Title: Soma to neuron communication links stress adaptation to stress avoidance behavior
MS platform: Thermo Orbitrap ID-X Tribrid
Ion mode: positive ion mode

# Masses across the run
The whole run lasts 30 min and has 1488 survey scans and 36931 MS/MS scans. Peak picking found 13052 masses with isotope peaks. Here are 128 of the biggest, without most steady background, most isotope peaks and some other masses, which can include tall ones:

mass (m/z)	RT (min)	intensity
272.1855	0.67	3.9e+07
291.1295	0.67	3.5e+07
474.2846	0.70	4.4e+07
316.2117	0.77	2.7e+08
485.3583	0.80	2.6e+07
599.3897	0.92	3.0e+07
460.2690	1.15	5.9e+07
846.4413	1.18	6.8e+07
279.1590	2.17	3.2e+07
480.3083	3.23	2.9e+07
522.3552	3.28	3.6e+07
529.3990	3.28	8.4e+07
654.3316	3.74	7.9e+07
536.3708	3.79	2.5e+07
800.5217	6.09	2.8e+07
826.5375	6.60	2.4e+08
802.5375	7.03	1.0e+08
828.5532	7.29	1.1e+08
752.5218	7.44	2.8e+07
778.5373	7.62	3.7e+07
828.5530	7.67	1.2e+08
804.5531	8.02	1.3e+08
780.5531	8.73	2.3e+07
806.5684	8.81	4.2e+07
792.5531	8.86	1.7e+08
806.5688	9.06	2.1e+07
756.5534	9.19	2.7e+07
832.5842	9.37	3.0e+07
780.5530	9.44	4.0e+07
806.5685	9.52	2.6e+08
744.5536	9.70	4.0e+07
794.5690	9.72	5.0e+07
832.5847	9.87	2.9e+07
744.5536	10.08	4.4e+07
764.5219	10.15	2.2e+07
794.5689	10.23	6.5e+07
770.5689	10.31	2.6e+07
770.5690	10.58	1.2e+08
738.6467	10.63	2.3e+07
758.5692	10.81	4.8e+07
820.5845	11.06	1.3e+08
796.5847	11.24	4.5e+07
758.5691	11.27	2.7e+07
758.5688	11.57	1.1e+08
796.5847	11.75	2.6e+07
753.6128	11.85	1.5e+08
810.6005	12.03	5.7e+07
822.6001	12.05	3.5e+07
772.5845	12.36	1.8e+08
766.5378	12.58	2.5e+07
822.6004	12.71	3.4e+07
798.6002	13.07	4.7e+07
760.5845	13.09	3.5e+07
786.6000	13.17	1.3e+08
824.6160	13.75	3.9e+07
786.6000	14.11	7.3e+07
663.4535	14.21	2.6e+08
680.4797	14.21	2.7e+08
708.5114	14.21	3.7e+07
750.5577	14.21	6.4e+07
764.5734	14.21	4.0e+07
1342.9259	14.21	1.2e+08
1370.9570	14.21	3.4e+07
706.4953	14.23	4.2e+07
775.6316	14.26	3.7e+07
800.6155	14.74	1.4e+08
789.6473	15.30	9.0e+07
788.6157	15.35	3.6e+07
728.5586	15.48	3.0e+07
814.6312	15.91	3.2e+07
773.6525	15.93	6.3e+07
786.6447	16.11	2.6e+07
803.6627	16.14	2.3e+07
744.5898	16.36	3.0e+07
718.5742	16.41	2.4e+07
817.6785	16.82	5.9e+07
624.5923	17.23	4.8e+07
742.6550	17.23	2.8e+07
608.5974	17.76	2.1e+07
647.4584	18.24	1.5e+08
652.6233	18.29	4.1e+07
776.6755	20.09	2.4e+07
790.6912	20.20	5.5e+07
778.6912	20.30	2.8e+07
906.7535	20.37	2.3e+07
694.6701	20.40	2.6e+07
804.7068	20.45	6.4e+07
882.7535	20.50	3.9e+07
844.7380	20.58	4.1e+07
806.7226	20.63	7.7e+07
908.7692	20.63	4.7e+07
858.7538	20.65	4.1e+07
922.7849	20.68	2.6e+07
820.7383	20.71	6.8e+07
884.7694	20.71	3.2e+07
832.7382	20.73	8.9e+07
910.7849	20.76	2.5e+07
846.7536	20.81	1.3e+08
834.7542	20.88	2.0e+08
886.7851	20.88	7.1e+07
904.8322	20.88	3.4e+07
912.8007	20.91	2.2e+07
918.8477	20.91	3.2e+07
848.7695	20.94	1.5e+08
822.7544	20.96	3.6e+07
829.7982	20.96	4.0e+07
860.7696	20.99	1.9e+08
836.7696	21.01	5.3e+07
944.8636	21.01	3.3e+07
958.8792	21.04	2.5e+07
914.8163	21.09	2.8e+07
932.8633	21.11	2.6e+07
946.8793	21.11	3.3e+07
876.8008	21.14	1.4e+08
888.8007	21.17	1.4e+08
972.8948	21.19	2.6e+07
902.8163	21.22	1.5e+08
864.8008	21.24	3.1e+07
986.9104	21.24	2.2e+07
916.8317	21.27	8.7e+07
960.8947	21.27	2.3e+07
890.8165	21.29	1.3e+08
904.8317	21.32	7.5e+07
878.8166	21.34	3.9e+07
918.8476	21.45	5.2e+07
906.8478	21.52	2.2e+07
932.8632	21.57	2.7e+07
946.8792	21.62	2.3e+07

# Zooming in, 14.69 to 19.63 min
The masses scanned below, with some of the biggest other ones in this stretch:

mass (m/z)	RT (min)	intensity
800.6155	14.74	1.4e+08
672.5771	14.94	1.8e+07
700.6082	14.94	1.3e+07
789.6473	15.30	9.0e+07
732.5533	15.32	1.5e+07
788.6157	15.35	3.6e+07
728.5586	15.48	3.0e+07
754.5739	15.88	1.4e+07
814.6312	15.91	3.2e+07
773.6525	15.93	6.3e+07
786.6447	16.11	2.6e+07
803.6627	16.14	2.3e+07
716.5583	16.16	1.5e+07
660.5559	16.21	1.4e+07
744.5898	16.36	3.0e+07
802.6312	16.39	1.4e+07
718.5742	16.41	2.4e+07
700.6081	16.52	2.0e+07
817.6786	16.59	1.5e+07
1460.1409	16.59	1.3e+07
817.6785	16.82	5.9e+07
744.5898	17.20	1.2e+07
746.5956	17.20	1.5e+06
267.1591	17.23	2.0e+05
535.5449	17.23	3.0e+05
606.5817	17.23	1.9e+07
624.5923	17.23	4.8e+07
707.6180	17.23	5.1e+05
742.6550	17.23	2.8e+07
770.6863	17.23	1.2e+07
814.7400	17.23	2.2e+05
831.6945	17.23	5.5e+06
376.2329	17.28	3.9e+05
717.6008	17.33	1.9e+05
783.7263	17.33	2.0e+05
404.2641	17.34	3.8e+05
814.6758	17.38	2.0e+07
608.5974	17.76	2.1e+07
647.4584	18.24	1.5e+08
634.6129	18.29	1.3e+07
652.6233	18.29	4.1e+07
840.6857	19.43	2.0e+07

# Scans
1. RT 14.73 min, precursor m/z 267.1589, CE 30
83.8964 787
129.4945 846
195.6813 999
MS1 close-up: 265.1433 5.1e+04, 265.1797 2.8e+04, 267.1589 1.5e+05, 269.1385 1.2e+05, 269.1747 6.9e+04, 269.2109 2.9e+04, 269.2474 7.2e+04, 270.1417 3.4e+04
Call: Tentative composition C15H23O4+. This scan alone may not settle the call. Some main peaks are unassigned, so the spectrum may be mixed.

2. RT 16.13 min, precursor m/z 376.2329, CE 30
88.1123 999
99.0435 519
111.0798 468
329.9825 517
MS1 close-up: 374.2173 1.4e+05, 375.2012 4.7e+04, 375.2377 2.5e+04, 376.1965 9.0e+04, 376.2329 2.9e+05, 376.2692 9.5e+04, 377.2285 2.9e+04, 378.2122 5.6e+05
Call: Tentative composition C18H34NO7+. This scan alone may not settle the call.
Annotated peaks: 88.1123 C5H14N+ | 99.0435 C5H7O2+ | 111.0798 C7H11O+

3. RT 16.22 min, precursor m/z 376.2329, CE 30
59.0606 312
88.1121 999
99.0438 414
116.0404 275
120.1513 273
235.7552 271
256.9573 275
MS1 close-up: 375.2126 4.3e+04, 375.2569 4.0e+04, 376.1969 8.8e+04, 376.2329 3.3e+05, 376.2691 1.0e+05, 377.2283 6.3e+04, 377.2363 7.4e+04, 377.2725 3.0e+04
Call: Tentative composition C18H34NO7+. This scan alone may not settle the call.
Annotated peaks: 88.1121 C5H14N+ | 99.0438 C5H7O2+

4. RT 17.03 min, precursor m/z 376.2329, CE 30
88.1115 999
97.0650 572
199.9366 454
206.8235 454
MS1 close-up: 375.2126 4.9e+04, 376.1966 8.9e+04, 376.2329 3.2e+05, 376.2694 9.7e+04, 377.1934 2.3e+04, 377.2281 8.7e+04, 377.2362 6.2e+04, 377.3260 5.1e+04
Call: Tentative composition C18H34NO7+.
Annotated peaks: 88.1115 C5H14N+ | 97.0650 C6H9O+

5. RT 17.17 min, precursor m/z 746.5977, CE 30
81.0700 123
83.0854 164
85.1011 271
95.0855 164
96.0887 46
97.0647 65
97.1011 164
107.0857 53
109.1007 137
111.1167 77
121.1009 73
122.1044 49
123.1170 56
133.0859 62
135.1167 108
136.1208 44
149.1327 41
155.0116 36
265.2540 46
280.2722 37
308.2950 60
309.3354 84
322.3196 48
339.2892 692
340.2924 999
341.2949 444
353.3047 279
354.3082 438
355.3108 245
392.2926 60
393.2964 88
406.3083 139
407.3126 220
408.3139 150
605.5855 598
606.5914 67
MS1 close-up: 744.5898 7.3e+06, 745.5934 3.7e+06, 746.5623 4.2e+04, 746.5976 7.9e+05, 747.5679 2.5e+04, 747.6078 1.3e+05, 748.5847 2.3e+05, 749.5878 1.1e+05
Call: Fragments with one fitting formula: 135.1167 C10H15+, 133.0859 C6H13O3+, 123.1170 C9H15+, 121.1009 C9H13+, 111.1167 C8H15+, 109.1007 C8H13+, 107.0857 C8H11+, 97.1011 C7H13+, 97.0647 C6H9O+, 95.0855 C7H11+, 85.1011 C6H13+, 83.0854 C6H11+, 81.0700 C6H9+. No confident formula. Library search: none.

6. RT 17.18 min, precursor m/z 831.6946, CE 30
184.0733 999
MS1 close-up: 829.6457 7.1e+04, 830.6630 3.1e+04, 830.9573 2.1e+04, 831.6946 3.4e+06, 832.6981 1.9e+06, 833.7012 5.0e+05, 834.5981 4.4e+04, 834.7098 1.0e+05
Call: C47H96N2O7P+; most likely C47H95N2O7P as [M+H]+. No structure assigned.
Annotated peaks: 184.0733 C5H15NO4P+

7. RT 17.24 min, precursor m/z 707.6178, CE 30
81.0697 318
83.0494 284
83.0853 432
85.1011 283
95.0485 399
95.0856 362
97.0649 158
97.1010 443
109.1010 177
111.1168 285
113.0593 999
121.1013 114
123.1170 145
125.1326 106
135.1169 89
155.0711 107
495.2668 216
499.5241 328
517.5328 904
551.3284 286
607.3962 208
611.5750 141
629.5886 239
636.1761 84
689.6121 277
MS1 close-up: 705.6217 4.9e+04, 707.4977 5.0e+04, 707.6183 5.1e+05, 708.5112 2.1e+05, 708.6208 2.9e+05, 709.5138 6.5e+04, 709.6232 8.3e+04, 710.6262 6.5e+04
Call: Composition C44H83O6+; not identified further.
Annotated peaks: 81.0697 C6H9+ | 83.0494 C5H7O+ | 83.0853 C6H11+ | 85.1011 C6H13+ | 95.0485 C6H7O+ | 95.0856 C7H11+ | 97.0649 C6H9O+ | 97.1010 C7H13+ | 109.1010 C8H13+ | 111.1168 C8H15+ | 113.0593 C6H9O2+ | 121.1013 C9H13+ | 123.1170 C9H15+ | 125.1326 C9H17+ | 135.1169 C10H15+ | 499.5241 C36H67+ | 517.5328 C36H69O+ | 611.5750 C42H75O2+

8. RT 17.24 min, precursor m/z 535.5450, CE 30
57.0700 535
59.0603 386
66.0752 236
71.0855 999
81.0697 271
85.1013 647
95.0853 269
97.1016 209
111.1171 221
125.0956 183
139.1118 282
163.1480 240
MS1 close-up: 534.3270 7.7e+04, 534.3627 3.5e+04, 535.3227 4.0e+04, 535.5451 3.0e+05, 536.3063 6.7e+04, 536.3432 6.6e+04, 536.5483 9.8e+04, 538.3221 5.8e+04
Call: Precursor ion composition C36H71O2+; no structure assigned.
Annotated peaks: 57.0700 C4H9+ | 71.0855 C5H11+ | 81.0697 C6H9+ | 85.1013 C6H13+ | 95.0853 C7H11+ | 97.1016 C7H13+ | 111.1171 C8H15+ | 125.0956 C8H13O+ | 139.1118 C9H15O+ | 163.1480 C12H19+

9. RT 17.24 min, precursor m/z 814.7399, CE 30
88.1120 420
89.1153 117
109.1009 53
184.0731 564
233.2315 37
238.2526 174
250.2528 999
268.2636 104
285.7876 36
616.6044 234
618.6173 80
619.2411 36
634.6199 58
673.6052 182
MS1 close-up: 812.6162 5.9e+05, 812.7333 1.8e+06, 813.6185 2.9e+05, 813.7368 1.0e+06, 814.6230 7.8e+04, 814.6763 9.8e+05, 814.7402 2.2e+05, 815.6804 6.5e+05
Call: Fragments with one fitting formula: 109.1009 C8H13+, 88.1120 C5H14N+. No confident formula. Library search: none. The spectrum may be mixed.

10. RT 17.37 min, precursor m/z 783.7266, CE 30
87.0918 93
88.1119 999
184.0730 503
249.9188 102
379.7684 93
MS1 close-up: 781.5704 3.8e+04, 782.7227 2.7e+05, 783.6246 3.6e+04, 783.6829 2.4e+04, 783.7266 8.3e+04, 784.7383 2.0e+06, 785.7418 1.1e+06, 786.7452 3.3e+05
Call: Fragments with one fitting formula: 88.1119 C5H14N+, 87.0918 C4H11N2+. No confident formula. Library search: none.

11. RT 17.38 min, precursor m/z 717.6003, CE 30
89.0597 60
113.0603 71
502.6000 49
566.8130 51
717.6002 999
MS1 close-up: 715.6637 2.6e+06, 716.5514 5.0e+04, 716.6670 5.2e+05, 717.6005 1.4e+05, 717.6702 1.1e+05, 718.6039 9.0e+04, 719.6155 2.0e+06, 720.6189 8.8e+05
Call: Tentative composition C43H82NaO6+.
Annotated peaks: 113.0603 C6H9O2+ | 717.6002 C43H82NaO6+ (precursor)

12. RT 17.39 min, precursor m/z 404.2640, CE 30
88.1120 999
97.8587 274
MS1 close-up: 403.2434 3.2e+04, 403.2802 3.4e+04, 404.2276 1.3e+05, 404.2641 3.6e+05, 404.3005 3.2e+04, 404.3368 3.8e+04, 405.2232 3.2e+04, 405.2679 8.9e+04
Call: Tentative composition C20H38NO7+. This ion alone may not settle the call.
Annotated peaks: 88.1120 C5H14N+

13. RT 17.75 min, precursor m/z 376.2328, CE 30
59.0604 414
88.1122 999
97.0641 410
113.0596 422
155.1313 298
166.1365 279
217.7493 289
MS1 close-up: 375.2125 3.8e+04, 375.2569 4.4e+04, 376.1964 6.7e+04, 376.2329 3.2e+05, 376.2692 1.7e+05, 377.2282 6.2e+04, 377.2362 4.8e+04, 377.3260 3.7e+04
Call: Tentative composition C18H34NO7+. This scan alone may not settle the call.
Annotated peaks: 88.1122 C5H14N+ | 97.0641 C6H9O+ | 113.0596 C6H9O2+

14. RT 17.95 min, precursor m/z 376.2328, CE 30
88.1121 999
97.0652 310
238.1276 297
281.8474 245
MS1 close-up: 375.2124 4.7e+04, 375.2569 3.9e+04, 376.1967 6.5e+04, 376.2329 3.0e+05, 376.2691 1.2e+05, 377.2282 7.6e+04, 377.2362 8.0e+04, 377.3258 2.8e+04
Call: Tentative composition C18H34NO7+.
Annotated peaks: 88.1121 C5H14N+ | 97.0652 C6H9O+ | 238.1276 C9H20NO6+

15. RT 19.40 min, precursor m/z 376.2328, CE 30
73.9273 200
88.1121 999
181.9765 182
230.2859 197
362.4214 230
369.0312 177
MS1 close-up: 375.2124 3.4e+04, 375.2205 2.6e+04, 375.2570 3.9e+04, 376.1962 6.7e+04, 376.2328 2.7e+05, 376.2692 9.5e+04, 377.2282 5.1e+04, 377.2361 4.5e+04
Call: Tentative composition C18H34NO7+. This scan alone may not settle the call.
Annotated peaks: 88.1121 C5H14N+

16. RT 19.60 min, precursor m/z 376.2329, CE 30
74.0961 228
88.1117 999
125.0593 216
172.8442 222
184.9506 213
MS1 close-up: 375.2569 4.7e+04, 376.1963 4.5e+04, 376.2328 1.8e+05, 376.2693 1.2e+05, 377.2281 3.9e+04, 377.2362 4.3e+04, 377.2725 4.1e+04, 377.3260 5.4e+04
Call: Tentative composition C18H34NO7+. This scan alone may not settle the call. The spectrum may be mixed.
Annotated peaks: 74.0961 C4H12N+ | 88.1117 C5H14N+ | 125.0593 C7H9O2+

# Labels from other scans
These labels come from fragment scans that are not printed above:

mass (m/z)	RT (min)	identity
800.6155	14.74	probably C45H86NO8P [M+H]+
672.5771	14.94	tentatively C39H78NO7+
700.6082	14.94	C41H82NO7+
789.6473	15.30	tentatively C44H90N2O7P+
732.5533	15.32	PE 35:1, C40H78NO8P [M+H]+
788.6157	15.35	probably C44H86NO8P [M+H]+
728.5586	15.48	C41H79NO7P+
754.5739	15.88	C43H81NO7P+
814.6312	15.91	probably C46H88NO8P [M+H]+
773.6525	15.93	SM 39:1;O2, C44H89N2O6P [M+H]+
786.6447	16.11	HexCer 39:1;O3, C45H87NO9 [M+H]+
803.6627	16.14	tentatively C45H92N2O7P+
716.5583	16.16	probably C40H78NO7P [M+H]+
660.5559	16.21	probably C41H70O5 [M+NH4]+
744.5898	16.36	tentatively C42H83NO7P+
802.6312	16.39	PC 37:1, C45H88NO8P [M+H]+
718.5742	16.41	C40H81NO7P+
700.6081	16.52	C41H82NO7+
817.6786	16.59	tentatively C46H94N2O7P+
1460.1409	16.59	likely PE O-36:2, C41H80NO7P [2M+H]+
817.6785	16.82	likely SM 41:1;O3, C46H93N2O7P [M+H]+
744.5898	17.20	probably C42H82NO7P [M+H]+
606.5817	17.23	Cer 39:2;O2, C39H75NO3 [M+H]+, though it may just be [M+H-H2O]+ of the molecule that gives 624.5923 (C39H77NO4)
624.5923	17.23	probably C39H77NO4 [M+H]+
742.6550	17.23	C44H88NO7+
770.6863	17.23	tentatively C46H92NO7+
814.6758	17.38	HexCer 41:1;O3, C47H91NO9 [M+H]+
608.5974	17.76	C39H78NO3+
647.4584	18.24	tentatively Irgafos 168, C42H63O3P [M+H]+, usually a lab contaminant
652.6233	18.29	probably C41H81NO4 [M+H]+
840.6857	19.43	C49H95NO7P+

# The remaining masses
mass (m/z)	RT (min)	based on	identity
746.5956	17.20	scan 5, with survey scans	probably an isotope peak of 744.5898
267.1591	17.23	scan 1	tentatively C15H23O4+ (the spectrum may be mixed)
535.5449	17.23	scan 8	C36H71O2+
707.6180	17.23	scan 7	C44H83O6+
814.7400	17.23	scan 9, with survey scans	probably an isotope peak of 812.7333
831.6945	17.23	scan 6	probably C47H95N2O7P [M+H]+
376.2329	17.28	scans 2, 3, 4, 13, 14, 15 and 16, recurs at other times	tentatively C18H34NO7+ (perhaps background, or a peak's tail)
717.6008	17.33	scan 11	tentatively C43H82NaO6+
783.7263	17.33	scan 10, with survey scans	probably an isotope peak of 782.7228
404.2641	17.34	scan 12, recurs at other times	tentatively C20H38NO7+ (perhaps background, or a peak's tail)
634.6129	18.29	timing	probably [M+H-H2O]+ of the molecule that gives 652.6233 (C41H81NO4)

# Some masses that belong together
- At 18.29 min, 2 masses probably come from one molecule, C41H81NO4: 652.6233 [M+H]+ and 634.6129 [M+H-H2O]+.